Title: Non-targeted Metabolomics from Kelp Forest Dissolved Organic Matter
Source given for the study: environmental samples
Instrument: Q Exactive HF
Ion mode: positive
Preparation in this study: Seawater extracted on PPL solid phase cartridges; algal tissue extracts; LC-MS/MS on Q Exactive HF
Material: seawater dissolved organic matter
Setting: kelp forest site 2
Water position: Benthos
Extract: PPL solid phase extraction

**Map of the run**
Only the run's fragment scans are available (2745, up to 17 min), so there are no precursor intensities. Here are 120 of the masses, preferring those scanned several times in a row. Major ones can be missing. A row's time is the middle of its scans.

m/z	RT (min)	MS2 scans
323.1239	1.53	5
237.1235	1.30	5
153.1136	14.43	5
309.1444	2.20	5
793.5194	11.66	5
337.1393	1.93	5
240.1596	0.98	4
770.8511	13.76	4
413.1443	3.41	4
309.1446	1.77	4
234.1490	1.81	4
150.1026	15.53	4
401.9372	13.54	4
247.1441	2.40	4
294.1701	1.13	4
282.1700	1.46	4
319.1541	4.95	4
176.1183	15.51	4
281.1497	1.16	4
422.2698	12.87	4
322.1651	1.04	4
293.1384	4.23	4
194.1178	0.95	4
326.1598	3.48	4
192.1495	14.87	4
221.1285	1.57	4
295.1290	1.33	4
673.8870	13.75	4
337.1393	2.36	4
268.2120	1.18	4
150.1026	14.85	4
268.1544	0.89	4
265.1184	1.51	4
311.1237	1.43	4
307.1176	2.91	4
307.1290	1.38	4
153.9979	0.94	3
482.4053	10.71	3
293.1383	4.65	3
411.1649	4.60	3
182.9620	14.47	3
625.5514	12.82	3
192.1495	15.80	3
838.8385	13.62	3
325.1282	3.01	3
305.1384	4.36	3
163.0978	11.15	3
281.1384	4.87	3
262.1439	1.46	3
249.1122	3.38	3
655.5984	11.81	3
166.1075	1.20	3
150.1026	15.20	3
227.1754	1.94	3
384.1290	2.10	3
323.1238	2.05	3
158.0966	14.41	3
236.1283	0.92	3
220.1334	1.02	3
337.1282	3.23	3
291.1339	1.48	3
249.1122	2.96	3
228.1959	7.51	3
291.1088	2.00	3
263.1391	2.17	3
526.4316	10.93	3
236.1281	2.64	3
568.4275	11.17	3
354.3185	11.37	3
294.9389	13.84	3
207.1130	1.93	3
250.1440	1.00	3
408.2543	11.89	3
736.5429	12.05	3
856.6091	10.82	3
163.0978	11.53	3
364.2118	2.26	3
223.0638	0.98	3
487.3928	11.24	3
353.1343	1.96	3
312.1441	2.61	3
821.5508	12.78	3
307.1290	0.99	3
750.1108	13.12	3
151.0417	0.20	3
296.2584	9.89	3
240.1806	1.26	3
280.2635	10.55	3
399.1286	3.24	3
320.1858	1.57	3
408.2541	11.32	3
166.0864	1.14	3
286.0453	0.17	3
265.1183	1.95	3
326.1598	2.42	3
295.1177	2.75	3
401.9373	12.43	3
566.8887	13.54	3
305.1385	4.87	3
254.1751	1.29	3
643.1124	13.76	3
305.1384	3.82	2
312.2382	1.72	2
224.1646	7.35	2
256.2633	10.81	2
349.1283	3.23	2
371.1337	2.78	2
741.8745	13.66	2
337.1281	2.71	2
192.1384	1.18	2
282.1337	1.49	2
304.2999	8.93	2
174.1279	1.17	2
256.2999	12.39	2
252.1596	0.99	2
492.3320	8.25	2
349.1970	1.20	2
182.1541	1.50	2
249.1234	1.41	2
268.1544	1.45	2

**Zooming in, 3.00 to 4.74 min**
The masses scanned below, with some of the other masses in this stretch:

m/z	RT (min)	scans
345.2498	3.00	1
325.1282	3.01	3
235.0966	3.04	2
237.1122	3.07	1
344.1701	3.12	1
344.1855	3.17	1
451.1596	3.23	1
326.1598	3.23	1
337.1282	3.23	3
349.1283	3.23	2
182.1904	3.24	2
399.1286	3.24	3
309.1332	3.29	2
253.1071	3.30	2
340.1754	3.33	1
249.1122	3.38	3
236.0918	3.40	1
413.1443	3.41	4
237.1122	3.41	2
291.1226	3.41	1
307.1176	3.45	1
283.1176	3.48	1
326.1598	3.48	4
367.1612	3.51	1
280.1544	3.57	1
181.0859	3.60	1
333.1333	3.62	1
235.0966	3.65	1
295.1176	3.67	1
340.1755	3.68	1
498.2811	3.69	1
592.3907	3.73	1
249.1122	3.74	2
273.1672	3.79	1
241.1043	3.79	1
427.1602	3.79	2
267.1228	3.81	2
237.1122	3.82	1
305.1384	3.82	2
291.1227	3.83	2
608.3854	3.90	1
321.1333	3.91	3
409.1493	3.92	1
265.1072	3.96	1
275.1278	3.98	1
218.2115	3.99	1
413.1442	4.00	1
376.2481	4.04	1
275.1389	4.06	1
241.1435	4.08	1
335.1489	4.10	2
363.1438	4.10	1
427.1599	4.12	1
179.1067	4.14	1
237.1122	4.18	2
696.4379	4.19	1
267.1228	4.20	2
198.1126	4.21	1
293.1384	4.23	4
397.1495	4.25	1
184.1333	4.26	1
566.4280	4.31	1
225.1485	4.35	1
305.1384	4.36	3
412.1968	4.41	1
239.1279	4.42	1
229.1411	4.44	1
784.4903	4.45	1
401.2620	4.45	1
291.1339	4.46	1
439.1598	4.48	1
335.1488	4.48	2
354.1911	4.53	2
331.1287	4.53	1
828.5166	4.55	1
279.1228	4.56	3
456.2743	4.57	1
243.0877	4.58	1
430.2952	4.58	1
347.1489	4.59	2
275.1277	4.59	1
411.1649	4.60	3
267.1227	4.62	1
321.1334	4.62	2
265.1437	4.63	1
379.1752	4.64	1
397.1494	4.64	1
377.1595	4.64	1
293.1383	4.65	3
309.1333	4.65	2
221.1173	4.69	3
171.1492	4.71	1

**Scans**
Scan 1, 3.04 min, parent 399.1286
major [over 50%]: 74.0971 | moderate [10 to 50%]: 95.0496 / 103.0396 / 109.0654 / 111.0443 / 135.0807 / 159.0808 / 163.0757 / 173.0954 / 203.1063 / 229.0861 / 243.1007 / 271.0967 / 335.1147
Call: C18H23O10+; most likely C18H22O10 as [M+H]+. No structure assigned. A better scan would help confirm this.
Assigned peaks: m/z 95.0496 C6H7O+ | m/z 103.0396 C4H7O3+ | m/z 109.0654 C7H9O+ | m/z 111.0443 C6H7O2+ | m/z 135.0807 C9H11O+ | m/z 159.0808 C11H11O+ | m/z 163.0757 C10H11O2+ | m/z 229.0861 C14H13O3+ (loss of C4H10O7) | m/z 271.0967 C16H15O4+

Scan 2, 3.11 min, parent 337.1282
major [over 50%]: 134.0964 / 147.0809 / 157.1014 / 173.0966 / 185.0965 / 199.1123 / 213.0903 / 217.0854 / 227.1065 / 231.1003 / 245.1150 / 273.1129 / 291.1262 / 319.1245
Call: C17H21O7+; most likely C17H20O7 as [M+H]+. No structure assigned.
Assigned peaks: m/z 147.0809 C10H11O+ (loss of C7H10O6) | m/z 157.1014 C12H13+ (loss of C5H8O7) | m/z 173.0966 C12H13O+ (loss of C5H8O6) | m/z 185.0965 C13H13O+ (loss of C4H8O6) | m/z 199.1123 C14H15O+ (loss of C3H6O6) | m/z 227.1065 C15H15O2+ (loss of C2H6O5) | m/z 273.1129 C16H17O4+ (loss of CH2O2 + H2O)

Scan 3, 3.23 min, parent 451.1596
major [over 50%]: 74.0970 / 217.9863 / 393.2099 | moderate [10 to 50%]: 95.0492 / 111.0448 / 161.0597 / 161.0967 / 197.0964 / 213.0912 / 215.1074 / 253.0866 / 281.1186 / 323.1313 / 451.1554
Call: Best ion formula, uncertain: C22H27O10+.
Assigned peaks: m/z 95.0492 C6H7O+ | m/z 111.0448 C6H7O2+ | m/z 161.0597 C10H9O2+ | m/z 161.0967 C11H13O+ | m/z 197.0964 C14H13O+ | m/z 213.0912 C14H13O2+ | m/z 215.1074 C14H15O2+ | m/z 253.0866 C16H13O3+ (loss of C6H14O7) | m/z 281.1186 C18H17O3+ (loss of C4H10O7)

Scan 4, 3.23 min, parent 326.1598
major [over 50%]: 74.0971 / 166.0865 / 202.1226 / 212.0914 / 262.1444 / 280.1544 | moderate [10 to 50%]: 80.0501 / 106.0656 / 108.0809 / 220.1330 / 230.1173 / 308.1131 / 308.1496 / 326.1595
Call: C16H24NO6+; most likely C16H23NO6 as [M+H]+. No structure assigned. Class: Carboxylic acids and derivatives.
Assigned peaks: m/z 74.0971 C4H12N+ | m/z 80.0501 C5H6N+ | m/z 106.0656 C7H8N+ | m/z 108.0809 C7H10N+ | m/z 166.0865 C9H12NO2+ (loss of C7H12O4) | m/z 202.1226 C13H16NO+ (loss of C3H8O5) | m/z 220.1330 C13H18NO2+ (loss of C3H6O4) | m/z 262.1444 C15H20NO3+ (loss of CH2O2 + H2O) | m/z 280.1544 C15H22NO4+ (loss of CH2O2) | m/z 308.1496 C16H22NO5+ (loss of H2O) | m/z 326.1595 C16H24NO6+ (precursor)

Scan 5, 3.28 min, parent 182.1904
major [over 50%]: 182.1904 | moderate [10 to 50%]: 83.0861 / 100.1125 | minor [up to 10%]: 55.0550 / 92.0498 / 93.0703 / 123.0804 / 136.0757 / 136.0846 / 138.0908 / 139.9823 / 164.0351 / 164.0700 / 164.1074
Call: Ion formula C12H24N+; adduct and structure open.
Assigned peaks: m/z 55.0550 C4H7+ (loss of C8H17N) | m/z 83.0861 C6H11+ (loss of C6H13N) | m/z 93.0703 C7H9+ | m/z 100.1125 C6H14N+ (loss of C6H10) | m/z 182.1904 C12H24N+ (precursor)

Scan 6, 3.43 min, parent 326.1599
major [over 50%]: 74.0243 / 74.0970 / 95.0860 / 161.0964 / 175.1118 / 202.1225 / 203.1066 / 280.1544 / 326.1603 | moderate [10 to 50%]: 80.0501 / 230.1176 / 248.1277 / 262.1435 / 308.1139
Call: Ion formula C16H24NO6+; adduct and structure open.
Assigned peaks: m/z 74.0243 C2H4NO2+ | m/z 74.0970 C4H12N+ | m/z 80.0501 C5H6N+ | m/z 95.0860 C7H11+ | m/z 161.0964 C11H13O+ (loss of C5H11NO5) | m/z 175.1118 C12H15O+ (loss of C4H9NO5) | m/z 202.1225 C13H16NO+ (loss of C3H8O5) | m/z 203.1066 C13H15O2+ (loss of C3H9NO4) | m/z 230.1176 C14H16NO2+ | m/z 280.1544 C15H22NO4+ (loss of CH2O2) | m/z 326.1603 C16H24NO6+ (precursor)

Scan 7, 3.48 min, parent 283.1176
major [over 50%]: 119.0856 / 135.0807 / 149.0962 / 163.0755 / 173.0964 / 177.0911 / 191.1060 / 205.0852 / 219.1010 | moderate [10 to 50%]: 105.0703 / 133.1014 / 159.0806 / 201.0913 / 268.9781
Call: C14H19O6+; most likely C14H18O6 as [M+H]+. No structure assigned.
Chance of each structure for C14H18O6 [M+H]+: CC1CCC2C(=O)C(=O)OC3OC4(C)CCC1C32OO4: 37% | CC1C(=O)OC2OC3(C)CCC4CC(=O)CC1C42OO3: 5% | something else: 58%
Assigned peaks: m/z 105.0703 C8H9+ (loss of C6H10O6) | m/z 119.0856 C9H11+ (loss of C5H8O6) | m/z 133.1014 C10H13+ (loss of C4H6O6) | m/z 135.0807 C9H11O+ (loss of C5H8O5) | m/z 149.0962 C10H13O+ (loss of C4H6O5) | m/z 159.0806 C11H11O+ (loss of C3H8O5) | m/z 163.0755 C10H11O2+ (loss of C4H8O4) | m/z 173.0964 C12H13O+ (loss of C2H6O5) | m/z 177.0911 C11H13O2+ (loss of C3H6O4) | m/z 201.0913 C13H13O2+

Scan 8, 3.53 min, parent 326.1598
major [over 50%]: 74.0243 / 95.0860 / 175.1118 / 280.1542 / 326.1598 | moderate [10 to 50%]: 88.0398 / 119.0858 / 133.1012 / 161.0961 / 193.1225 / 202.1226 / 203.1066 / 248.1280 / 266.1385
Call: C16H24NO6+; most likely C16H23NO6 as [M+H]+. No structure assigned. Class: Carboxylic acids and derivatives.
Chance of each structure for C16H23NO6 [M+H]+: COC(=O)C(C)C=CC=C(C)C1CNC(C(=O)O)C1CC(=O)O (in silico): 8% | CC(=CC=CC(C)(C)C(=O)O)C1CNC(C(=O)O)C1CC(=O)O: 4% | COC(=O)C1NCC(C(C)=CC=CC(C)C(=O)O)C1CC(=O)O (in silico): 3% | COC(=O)CC1C(C(C)=CC=CC(C)C(=O)O)CNC1C(=O)O (in silico): 3% | something else: 82%
Assigned peaks: m/z 74.0243 C2H4NO2+ | m/z 88.0398 C3H6NO2+ | m/z 95.0860 C7H11+ | m/z 119.0858 C9H11+ | m/z 133.1012 C10H13+ (loss of C6H11NO6) | m/z 161.0961 C11H13O+ (loss of C5H11NO5) | m/z 175.1118 C12H15O+ (loss of C4H9NO5) | m/z 193.1225 C12H17O2+ (loss of C4H7NO4) | m/z 202.1226 C13H16NO+ (loss of C3H8O5) | m/z 203.1066 C13H15O2+ (loss of C3H9NO4) | m/z 248.1280 C14H18NO3+ (loss of C2H6O3) | m/z 326.1598 C16H24NO6+ (precursor)

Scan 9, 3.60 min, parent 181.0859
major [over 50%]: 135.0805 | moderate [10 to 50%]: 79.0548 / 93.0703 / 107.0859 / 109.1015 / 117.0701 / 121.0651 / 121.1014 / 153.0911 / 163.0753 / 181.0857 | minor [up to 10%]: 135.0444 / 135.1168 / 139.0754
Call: Ion formula C10H13O3+; adduct and structure open.
Assigned peaks: m/z 79.0548 C6H7+ (loss of C4H6O3) | m/z 93.0703 C7H9+ (loss of C3H4O3) | m/z 107.0859 C8H11+ (loss of C2H2O3) | m/z 109.1015 C8H13+ (loss of C2O3) | m/z 117.0701 C9H9+ (loss of CH2O2 + H2O) | m/z 121.0651 C8H9O+ (loss of C2H4O2) | m/z 135.0444 C8H7O2+ (loss of C2H6O) | m/z 135.0805 C9H11O+ (loss of CH2O2) | m/z 139.0754 C8H11O2+ (loss of C2H2O) | m/z 153.0911 C9H13O2+ (loss of CO) | m/z 163.0753 C10H11O2+ (loss of H2O) | m/z 181.0857 C10H13O3+ (precursor)

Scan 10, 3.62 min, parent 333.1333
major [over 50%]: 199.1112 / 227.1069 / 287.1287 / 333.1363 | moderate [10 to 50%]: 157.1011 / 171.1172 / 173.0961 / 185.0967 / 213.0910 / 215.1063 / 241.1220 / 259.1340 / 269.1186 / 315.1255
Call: C18H21O6+; most likely C18H20O6 as [M+H]+. No structure assigned.
Assigned peaks: m/z 157.1011 C12H13+ (loss of C6H8O6) | m/z 171.1172 C13H15+ (loss of C5H6O6) | m/z 173.0961 C12H13O+ (loss of C6H8O5) | m/z 185.0967 C13H13O+ (loss of C5H8O5) | m/z 213.0910 C14H13O2+ (loss of C4H8O4) | m/z 227.1069 C15H15O2+ (loss of C3H6O4) | m/z 259.1340 C16H19O3+ (loss of C2H2O3) | m/z 269.1186 C17H17O3+ (loss of CH2O2 + H2O) | m/z 287.1287 C17H19O4+ (loss of CH2O2) | m/z 333.1363 C18H21O6+ (precursor)

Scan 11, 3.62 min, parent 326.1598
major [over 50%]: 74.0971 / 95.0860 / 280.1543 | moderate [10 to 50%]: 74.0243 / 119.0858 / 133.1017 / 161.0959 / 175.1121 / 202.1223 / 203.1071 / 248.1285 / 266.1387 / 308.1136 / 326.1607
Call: Ion formula C16H24NO6+; adduct and structure open.
Assigned peaks: m/z 74.0243 C2H4NO2+ | m/z 74.0971 C4H12N+ | m/z 95.0860 C7H11+ | m/z 119.0858 C9H11+ | m/z 133.1017 C10H13+ (loss of C6H11NO6) | m/z 161.0959 C11H13O+ (loss of C5H11NO5) | m/z 175.1121 C12H15O+ (loss of C4H9NO5) | m/z 202.1223 C13H16NO+ (loss of C3H8O5) | m/z 203.1071 C13H15O2+ (loss of C3H9NO4) | m/z 248.1285 C14H18NO3+ (loss of C2H6O3) | m/z 266.1387 C14H20NO4+ (loss of C2H4O2) | m/z 280.1543 C15H22NO4+ (loss of CH2O2) | m/z 326.1607 C16H24NO6+ (precursor)

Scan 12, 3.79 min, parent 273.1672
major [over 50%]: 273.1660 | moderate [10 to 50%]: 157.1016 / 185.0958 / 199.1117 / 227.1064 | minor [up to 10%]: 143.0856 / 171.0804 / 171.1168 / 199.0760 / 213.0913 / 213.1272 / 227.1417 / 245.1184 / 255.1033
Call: By mass alone: 157.1016 C12H13+, 143.0856 C11H11+.

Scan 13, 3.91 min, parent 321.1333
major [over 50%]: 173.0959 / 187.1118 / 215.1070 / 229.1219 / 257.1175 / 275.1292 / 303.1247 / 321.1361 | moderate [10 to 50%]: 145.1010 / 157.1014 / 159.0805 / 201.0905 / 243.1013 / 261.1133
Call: C17H21O6+; most likely C17H20O6 as [M+H]+. No structure assigned.
Assigned peaks: m/z 145.1010 C11H13+ (loss of C6H8O6) | m/z 157.1014 C12H13+ (loss of C5H8O6) | m/z 159.0805 C11H11O+ (loss of C6H10O5) | m/z 173.0959 C12H13O+ (loss of C5H8O5) | m/z 187.1118 C13H15O+ (loss of C4H6O5) | m/z 215.1070 C14H15O2+ (loss of C3H6O4) | m/z 257.1175 C16H17O3+ (loss of CH2O2 + H2O) | m/z 261.1133 C15H17O4+ (loss of C2H4O2) | m/z 275.1292 C16H19O4+ (loss of CH2O2) | m/z 303.1247 C17H19O5+ (loss of H2O) | m/z 321.1361 C17H21O6+ (precursor)

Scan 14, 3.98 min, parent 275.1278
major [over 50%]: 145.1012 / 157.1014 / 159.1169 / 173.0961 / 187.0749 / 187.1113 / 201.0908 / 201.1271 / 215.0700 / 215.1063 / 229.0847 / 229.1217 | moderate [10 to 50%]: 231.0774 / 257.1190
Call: Neutral losses: H2O to 257.1190, C2H4O2 to 215.1063, C2H2O3 to 201.1271. By mass alone: 159.1169 C12H15+, 157.1014 C12H13+, 145.1012 C11H13+.

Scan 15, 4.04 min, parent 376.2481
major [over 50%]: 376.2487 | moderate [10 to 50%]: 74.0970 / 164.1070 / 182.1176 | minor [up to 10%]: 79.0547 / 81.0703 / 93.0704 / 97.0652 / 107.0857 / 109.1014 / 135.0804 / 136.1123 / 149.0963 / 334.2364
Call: Ion formula C22H34NO4+; adduct and structure open. A better scan would help confirm this.
Assigned peaks: m/z 74.0970 C4H12N+ | m/z 79.0547 C6H7+ | m/z 81.0703 C6H9+ | m/z 93.0704 C7H9+ | m/z 97.0652 C6H9O+ | m/z 107.0857 C8H11+ | m/z 109.1014 C8H13+ | m/z 135.0804 C9H11O+ | m/z 136.1123 C9H14N+ | m/z 149.0963 C10H13O+ | m/z 164.1070 C10H14NO+ | m/z 182.1176 C10H16NO2+ (loss of C12H18O2) | m/z 376.2487 C22H34NO4+ (precursor)

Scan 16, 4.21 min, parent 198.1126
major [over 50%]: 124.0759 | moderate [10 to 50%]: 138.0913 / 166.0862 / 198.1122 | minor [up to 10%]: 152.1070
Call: C10H16NO3+; most likely C10H15NO3 as [M+H]+. No structure assigned.
Assigned peaks: m/z 124.0759 C7H10NO+ (loss of C3H6O2) | m/z 138.0913 C8H12NO+ (loss of C2H4O2) | m/z 152.1070 C9H14NO+ (loss of CH2O2) | m/z 166.0862 C9H12NO2+ (loss of CH4O) | m/z 198.1122 C10H16NO3+ (precursor)

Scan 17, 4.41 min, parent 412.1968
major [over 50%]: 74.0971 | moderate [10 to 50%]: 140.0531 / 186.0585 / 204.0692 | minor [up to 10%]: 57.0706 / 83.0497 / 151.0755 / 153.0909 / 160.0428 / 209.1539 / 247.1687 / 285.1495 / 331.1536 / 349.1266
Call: By mass alone: 83.0497 C5H7O+, 74.0971 C4H12N+.

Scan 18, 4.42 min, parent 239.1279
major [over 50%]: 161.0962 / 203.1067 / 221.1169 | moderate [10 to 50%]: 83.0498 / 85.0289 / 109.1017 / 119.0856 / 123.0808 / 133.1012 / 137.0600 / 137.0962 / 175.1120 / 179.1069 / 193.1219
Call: C13H19O4+; most likely C13H18O4 as [M+H]+. No structure assigned.
Assigned peaks: m/z 83.0498 C5H7O+ (loss of C8H12O3) | m/z 85.0289 C4H5O2+ (loss of C9H14O2) | m/z 109.1017 C8H13+ (loss of C5H6O4) | m/z 119.0856 C9H11+ (loss of C4H8O4) | m/z 123.0808 C8H11O+ (loss of C5H8O3) | m/z 133.1012 C10H13+ (loss of C3H6O4) | m/z 137.0600 C8H9O2+ (loss of C5H10O2) | m/z 137.0962 C9H13O+ (loss of C4H6O3) | m/z 161.0962 C11H13O+ (loss of C2H6O3) | m/z 175.1120 C12H15O+ (loss of CH2O2 + H2O) | m/z 179.1069 C11H15O2+ (loss of C2H4O2) | m/z 203.1067 C13H15O2+ (loss of 2 H2O)

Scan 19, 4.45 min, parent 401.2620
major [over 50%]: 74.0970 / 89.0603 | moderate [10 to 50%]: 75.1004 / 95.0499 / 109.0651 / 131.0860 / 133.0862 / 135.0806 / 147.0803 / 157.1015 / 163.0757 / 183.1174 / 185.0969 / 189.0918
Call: By mass alone: 157.1015 C12H13+, 135.0806 C9H11O+, 133.0862 C6H13O3+, 131.0860 C10H11+, 109.0651 C7H9O+, 95.0499 C6H7O+, 89.0603 C4H9O2+, 74.0970 C4H12N+.

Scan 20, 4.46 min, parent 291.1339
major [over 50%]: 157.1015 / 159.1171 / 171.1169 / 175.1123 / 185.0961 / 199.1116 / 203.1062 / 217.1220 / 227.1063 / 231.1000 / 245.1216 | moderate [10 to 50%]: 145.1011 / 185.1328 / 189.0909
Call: By mass alone: 171.1169 C13H15+, 159.1171 C12H15+, 157.1015 C12H13+.

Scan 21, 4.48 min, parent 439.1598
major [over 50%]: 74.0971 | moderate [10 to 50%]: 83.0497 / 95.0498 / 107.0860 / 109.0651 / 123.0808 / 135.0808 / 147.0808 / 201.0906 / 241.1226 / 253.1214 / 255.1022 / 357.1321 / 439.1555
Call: Best ion formula, uncertain: C21H27O10+.
Assigned peaks: m/z 83.0497 C5H7O+ | m/z 95.0498 C6H7O+ | m/z 107.0860 C8H11+ | m/z 109.0651 C7H9O+ | m/z 123.0808 C8H11O+ | m/z 135.0808 C9H11O+ | m/z 147.0808 C10H11O+ | m/z 241.1226 C16H17O2+ (loss of C5H10O8) | m/z 255.1022 C16H15O3+ (loss of C5H12O7)

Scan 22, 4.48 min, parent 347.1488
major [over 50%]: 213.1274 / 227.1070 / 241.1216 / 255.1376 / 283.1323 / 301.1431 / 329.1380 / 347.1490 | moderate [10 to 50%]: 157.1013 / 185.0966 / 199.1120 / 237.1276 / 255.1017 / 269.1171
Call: C19H23O6+; most likely C19H22O6 as [M+H]+. No structure assigned.
Assigned peaks: m/z 157.1013 C12H13+ (loss of C7H10O6) | m/z 185.0966 C13H13O+ (loss of C6H10O5) | m/z 199.1120 C14H15O+ (loss of C5H8O5) | m/z 213.1274 C15H17O+ (loss of C4H6O5) | m/z 227.1070 C15H15O2+ (loss of C4H8O4) | m/z 237.1276 C17H17O+ (loss of C2H6O5) | m/z 255.1017 C16H15O3+ (loss of C3H8O3) | m/z 347.1490 C19H23O6+ (precursor)

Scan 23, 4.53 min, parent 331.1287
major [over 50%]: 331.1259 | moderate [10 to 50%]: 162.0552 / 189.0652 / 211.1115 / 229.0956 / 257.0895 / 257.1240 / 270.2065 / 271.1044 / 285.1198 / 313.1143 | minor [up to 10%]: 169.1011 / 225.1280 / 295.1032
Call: Unassigned.

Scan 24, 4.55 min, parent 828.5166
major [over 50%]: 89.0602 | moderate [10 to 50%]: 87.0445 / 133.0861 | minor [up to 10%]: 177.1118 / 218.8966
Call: Tentatively OCCOCCOCCOCCOCCOCCOCCOCCOCCOCCOCCOCCOCCOCCOCCOCCOCCOCCO (C36H74O19, [M+NH4]+). Class: Organooxygen compounds.
Chance of each structure for C36H74O19 [M+NH4]+: OCCOCCOCCOCCOCCOCCOCCOCCOCCOCCOCCOCCOCCOCCOCCOCCOCCOCCO: 70% | something else: 30%
Assigned peaks: m/z 87.0445 C4H7O2+ | m/z 89.0602 C4H9O2+ | m/z 133.0861 C6H13O3+ | m/z 177.1118 C8H17O4+

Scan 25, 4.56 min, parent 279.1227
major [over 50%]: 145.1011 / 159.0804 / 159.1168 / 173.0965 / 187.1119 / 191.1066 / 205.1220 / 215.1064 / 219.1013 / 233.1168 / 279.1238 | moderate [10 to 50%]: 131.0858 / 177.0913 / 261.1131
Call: Ion formula C15H19O5+; adduct and structure open.
Assigned peaks: m/z 131.0858 C10H11+ (loss of C5H8O5) | m/z 145.1011 C11H13+ (loss of C4H6O5) | m/z 159.0804 C11H11O+ (loss of C4H8O4) | m/z 159.1168 C12H15+ (loss of C3H4O5) | m/z 173.0965 C12H13O+ (loss of C3H6O4) | m/z 177.0913 C11H13O2+ (loss of C4H6O3) | m/z 187.1119 C13H15O+ (loss of C2H4O4) | m/z 191.1066 C12H15O2+ (loss of C3H4O3) | m/z 215.1064 C14H15O2+ (loss of CH2O2 + H2O) | m/z 261.1131 C15H17O4+ (loss of H2O) | m/z 279.1238 C15H19O5+ (precursor)

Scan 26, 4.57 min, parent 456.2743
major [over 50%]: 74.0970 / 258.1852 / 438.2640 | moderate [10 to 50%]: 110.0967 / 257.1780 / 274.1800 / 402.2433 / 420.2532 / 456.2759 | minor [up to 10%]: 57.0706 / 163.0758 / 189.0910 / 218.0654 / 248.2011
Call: Ion formula C27H38NO5+; adduct and structure open.
Assigned peaks: m/z 57.0706 C4H9+ | m/z 74.0970 C4H12N+ | m/z 110.0967 C7H12N+ | m/z 163.0758 C10H11O2+ | m/z 189.0910 C12H13O2+ | m/z 248.2011 C16H26NO+ | m/z 257.1780 C17H23NO+• | m/z 258.1852 C17H24NO+ (loss of C10H14O4) | m/z 402.2433 C27H32NO2+ (loss of 3 H2O) | m/z 456.2759 C27H38NO5+ (precursor)

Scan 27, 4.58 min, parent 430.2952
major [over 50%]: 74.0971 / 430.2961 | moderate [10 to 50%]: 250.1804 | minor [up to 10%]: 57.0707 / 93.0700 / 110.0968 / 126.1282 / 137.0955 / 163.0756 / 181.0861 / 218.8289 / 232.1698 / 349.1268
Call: Best ion formula, uncertain: C26H40NO4+.
Assigned peaks: m/z 57.0707 C4H9+ | m/z 74.0971 C4H12N+ | m/z 110.0968 C7H12N+ | m/z 181.0861 C10H13O3+ | m/z 232.1698 C15H22NO+ (loss of C11H18O3) | m/z 250.1804 C15H24NO2+ (loss of C11H16O2) | m/z 430.2961 C26H40NO4+ (precursor)

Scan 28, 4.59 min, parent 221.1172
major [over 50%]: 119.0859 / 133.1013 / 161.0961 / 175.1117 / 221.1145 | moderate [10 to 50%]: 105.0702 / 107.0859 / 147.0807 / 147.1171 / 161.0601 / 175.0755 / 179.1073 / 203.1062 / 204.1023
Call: C13H17O3+; most likely C13H16O3 as [M+H]+. No structure assigned.
Assigned peaks: m/z 105.0702 C8H9+ (loss of C5H8O3) | m/z 107.0859 C8H11+ (loss of C5H6O3) | m/z 119.0859 C9H11+ (loss of C4H6O3) | m/z 133.1013 C10H13+ (loss of C3H4O3) | m/z 147.0807 C10H11O+ (loss of C3H6O2) | m/z 147.1171 C11H15+ (loss of C2H2O3) | m/z 161.0601 C10H9O2+ (loss of C3H8O) | m/z 161.0961 C11H13O+ (loss of C2H4O2) | m/z 175.0755 C11H11O2+ (loss of C2H6O) | m/z 175.1117 C12H15O+ (loss of CH2O2) | m/z 179.1073 C11H15O2+ (loss of C2H2O)

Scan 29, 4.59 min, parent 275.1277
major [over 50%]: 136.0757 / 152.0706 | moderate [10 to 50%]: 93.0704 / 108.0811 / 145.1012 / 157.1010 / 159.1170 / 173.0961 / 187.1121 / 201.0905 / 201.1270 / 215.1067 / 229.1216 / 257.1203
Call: Neutral losses: C2H4O2 to 215.1067, C2H2O3 to 201.1270. By mass alone: 173.0961 C12H13O+, 159.1170 C12H15+, 145.1012 C11H13+, 136.0757 C8H10NO+, 108.0811 C7H10N+, 93.0704 C7H9+.

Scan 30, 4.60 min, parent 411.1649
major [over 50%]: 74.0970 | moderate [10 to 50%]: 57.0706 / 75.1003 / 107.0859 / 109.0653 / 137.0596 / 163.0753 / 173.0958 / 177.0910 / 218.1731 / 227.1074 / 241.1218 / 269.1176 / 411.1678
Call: Best ion formula, uncertain: C20H27O9+.
Assigned peaks: m/z 57.0706 C4H9+ | m/z 107.0859 C8H11+ | m/z 109.0653 C7H9O+ | m/z 137.0596 C8H9O2+ | m/z 163.0753 C10H11O2+ | m/z 173.0958 C12H13O+ | m/z 177.0910 C11H13O2+ | m/z 227.1074 C15H15O2+ (loss of C5H12O7) | m/z 269.1176 C17H17O3+ | m/z 411.1678 C20H27O9+ (precursor)

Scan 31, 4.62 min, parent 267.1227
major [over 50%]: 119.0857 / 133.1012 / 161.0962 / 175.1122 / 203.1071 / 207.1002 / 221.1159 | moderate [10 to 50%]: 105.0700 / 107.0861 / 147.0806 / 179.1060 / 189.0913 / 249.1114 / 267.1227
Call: C14H19O5+; most likely C14H18O5 as [M+H]+. No structure assigned.
Chance of each structure for C14H18O5 [M+H]+: CC1C(=O)OC2C(=O)C3(CCC(=O)O3)C(C)CCC12: 18% | something else: 82%
Assigned peaks: m/z 105.0700 C8H9+ (loss of C6H10O5) | m/z 107.0861 C8H11+ (loss of C6H8O5) | m/z 119.0857 C9H11+ (loss of C5H8O5) | m/z 133.1012 C10H13+ (loss of C4H6O5) | m/z 147.0806 C10H11O+ (loss of C4H8O4) | m/z 161.0962 C11H13O+ (loss of C3H6O4) | m/z 175.1122 C12H15O+ (loss of C2H4O4) | m/z 189.0913 C12H13O2+ (loss of C2H6O3) | m/z 203.1071 C13H15O2+ (loss of CH2O2 + H2O) | m/z 267.1227 C14H19O5+ (precursor)

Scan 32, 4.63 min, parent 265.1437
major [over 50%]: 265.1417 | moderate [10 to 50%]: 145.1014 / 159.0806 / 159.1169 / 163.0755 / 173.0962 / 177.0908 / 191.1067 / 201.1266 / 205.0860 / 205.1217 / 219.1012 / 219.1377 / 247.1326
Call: By mass alone: 173.0962 C12H13O+, 159.0806 C11H11O+, 145.1014 C11H13+.

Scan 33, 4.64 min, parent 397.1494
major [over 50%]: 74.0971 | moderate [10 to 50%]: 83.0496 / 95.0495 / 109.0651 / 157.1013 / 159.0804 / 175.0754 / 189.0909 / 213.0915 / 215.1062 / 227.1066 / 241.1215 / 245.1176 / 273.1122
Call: C19H25O9+; most likely C19H24O9 as [M+H]+. No structure assigned.
Chance of each structure for C19H24O9 [M+H]+: CC(=O)OCC12C(C=C(C)C(=O)C1O)OC1C(O)C(OC(C)=O)C2(C)C12CO2: 20% | CC1=CC2OC3C(OC(=O)CCC(=O)O)CC(C)(C34CO4)C2(CO)C(O)C1=O: 14% | CC(=O)OC1C(=O)C(C)=CC2OC3C(O)C(OC(C)=O)C(C)(C34CO4)C21CO: 5% | something else: 61%
Assigned peaks: m/z 83.0496 C5H7O+ | m/z 95.0495 C6H7O+ | m/z 109.0651 C7H9O+ | m/z 157.1013 C12H13+ | m/z 159.0804 C11H11O+ | m/z 175.0754 C11H11O2+ | m/z 189.0909 C12H13O2+ | m/z 213.0915 C14H13O2+ (loss of C5H12O7) | m/z 227.1066 C15H15O2+ (loss of C4H10O7) | m/z 245.1176 C15H17O3+ (loss of C4H8O6) | m/z 273.1122 C16H17O4+ (loss of C3H8O5)

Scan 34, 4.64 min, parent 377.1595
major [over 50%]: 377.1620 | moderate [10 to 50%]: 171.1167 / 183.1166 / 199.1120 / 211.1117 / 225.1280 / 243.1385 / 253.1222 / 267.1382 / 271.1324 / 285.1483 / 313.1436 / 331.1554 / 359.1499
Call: C20H25O7+; most likely C20H24O7 as [M+H]+. No structure assigned.
Assigned peaks: m/z 171.1167 C13H15+ | m/z 183.1166 C14H15+ (loss of C6H10O7) | m/z 199.1120 C14H15O+ (loss of C6H10O6) | m/z 211.1117 C15H15O+ (loss of C5H10O6) | m/z 225.1280 C16H17O+ (loss of C4H8O6) | m/z 243.1385 C16H19O2+ (loss of C4H6O5) | m/z 253.1222 C17H17O2+ (loss of C3H8O5) | m/z 267.1382 C18H19O2+ (loss of C2H6O5) | m/z 313.1436 C19H21O4+ (loss of CH2O2 + H2O) | m/z 331.1554 C19H23O5+ (loss of CH2O2) | m/z 359.1499 C20H23O6+ (loss of H2O) | m/z 377.1620 C20H25O7+ (precursor)

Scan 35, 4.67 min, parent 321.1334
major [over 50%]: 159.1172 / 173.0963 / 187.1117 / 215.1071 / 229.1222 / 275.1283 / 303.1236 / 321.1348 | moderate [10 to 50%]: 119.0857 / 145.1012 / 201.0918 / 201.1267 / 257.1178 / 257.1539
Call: C17H21O6+; most likely C17H20O6 as [M+H]+. No structure assigned.
Assigned peaks: m/z 119.0857 C9H11+ | m/z 145.1012 C11H13+ (loss of C6H8O6) | m/z 159.1172 C12H15+ (loss of C5H6O6) | m/z 173.0963 C12H13O+ (loss of C5H8O5) | m/z 187.1117 C13H15O+ (loss of C4H6O5) | m/z 201.0918 C13H13O2+ (loss of C4H8O4) | m/z 215.1071 C14H15O2+ (loss of C3H6O4) | m/z 229.1222 C15H17O2+ (loss of C2H4O4) | m/z 257.1178 C16H17O3+ (loss of CH2O2 + H2O) | m/z 275.1283 C16H19O4+ (loss of CH2O2) | m/z 303.1236 C17H19O5+ (loss of H2O) | m/z 321.1348 C17H21O6+ (precursor)

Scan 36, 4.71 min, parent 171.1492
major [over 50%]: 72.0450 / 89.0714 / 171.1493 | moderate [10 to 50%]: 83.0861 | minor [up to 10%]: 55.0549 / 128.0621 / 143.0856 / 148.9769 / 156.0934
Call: C9H19N2O+; most likely C9H18N2O as [M+H]+. No structure assigned.
Chance of each structure for C9H18N2O [M+H]+: 3-Cyclohexyl-1,1-dimethylurea, CN(C)C(=O)NC1CCCCC1: 14% | something else: 86%
Assigned peaks: m/z 55.0549 C4H7+ (loss of C5H12N2O) | m/z 72.0450 C3H6NO+ (loss of C6H13N) | m/z 83.0861 C6H11+ (loss of C3H8N2O) | m/z 89.0714 C3H9N2O+ (loss of C6H10) | m/z 171.1493 C9H19N2O+ (precursor)

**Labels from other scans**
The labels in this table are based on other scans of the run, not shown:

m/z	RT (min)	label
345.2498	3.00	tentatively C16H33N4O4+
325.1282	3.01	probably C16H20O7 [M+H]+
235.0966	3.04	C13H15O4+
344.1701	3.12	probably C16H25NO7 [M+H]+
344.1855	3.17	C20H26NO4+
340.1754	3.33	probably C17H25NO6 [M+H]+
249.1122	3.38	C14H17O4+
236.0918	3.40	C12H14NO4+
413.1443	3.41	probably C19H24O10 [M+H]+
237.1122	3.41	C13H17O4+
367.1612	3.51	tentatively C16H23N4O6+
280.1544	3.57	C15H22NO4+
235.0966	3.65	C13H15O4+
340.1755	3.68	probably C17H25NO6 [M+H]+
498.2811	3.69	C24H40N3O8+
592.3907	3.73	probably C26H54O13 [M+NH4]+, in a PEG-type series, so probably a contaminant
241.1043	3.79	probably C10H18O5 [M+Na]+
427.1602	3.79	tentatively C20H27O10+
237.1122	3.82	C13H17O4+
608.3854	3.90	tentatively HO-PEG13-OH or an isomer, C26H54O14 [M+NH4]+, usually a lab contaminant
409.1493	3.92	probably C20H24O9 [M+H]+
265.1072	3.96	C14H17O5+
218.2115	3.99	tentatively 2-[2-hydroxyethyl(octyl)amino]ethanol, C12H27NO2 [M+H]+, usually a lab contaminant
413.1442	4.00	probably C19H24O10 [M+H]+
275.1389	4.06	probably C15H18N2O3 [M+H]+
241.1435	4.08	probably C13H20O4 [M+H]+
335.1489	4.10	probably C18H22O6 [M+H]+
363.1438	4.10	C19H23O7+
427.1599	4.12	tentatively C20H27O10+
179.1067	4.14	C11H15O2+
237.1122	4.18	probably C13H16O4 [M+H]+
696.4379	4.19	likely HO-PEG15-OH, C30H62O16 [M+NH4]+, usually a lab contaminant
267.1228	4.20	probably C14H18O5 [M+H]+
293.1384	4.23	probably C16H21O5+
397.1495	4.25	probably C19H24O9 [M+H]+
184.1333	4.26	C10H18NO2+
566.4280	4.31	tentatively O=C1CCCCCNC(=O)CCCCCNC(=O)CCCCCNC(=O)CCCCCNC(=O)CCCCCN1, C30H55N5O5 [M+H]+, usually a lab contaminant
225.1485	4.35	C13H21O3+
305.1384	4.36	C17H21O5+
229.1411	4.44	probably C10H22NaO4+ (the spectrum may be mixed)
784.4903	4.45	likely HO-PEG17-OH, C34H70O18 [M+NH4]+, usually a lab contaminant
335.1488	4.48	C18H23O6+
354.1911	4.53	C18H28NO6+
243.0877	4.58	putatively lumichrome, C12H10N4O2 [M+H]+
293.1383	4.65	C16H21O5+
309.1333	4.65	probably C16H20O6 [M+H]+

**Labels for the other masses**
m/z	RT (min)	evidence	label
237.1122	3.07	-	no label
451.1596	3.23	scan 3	tentatively C22H27O10+
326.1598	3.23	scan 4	probably C16H23NO6 [M+H]+
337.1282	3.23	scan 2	probably C17H20O7 [M+H]+
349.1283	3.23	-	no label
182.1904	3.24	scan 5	C12H24N+
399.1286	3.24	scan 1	probably C18H22O10 [M+H]+
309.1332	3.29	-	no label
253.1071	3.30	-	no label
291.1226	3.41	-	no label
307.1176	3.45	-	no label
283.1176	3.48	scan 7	probably C14H18O6 [M+H]+
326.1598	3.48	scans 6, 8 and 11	probably C16H23NO6 [M+H]+
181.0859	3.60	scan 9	C10H13O3+
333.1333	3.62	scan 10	probably C18H20O6 [M+H]+
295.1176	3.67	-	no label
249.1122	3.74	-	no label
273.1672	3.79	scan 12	no label
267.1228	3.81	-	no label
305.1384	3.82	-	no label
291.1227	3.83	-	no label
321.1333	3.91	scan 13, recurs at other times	probably C17H20O6 [M+H]+ (perhaps background, or a peak's tail)
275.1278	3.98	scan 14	no label
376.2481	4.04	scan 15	probably C22H34NO4+
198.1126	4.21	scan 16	probably C10H15NO3 [M+H]+
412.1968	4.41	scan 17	no label
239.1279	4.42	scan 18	probably C13H18O4 [M+H]+
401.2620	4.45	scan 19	no label
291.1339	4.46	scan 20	no label
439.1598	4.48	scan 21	tentatively C21H27O10+
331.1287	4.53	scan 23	no label
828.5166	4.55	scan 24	tentatively OCCOCCOCCOCCOCCOCCOCCOCCOCCOCCOCCOCCOCCOCCOCCOCCOCCOCCO, C36H74O19 [M+NH4]+, usually a lab contaminant
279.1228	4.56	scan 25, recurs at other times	C15H19O5+ (perhaps background, or a peak's tail)
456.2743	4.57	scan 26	C27H38NO5+
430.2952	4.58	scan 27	tentatively C26H40NO4+
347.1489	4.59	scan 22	probably C19H22O6 [M+H]+
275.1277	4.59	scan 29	no label
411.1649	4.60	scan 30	tentatively C20H27O9+
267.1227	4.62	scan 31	probably C14H18O5 [M+H]+
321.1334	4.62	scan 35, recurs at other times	probably C17H20O6 [M+H]+ (perhaps background, or a peak's tail)
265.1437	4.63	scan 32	no label
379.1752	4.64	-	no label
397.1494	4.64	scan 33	probably C19H24O9 [M+H]+
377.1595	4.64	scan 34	probably C20H24O7 [M+H]+
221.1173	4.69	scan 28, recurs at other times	probably C13H16O3 [M+H]+ (perhaps background, or a peak's tail)
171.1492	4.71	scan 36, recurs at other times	probably C9H18N2O [M+H]+ (perhaps background, or a peak's tail)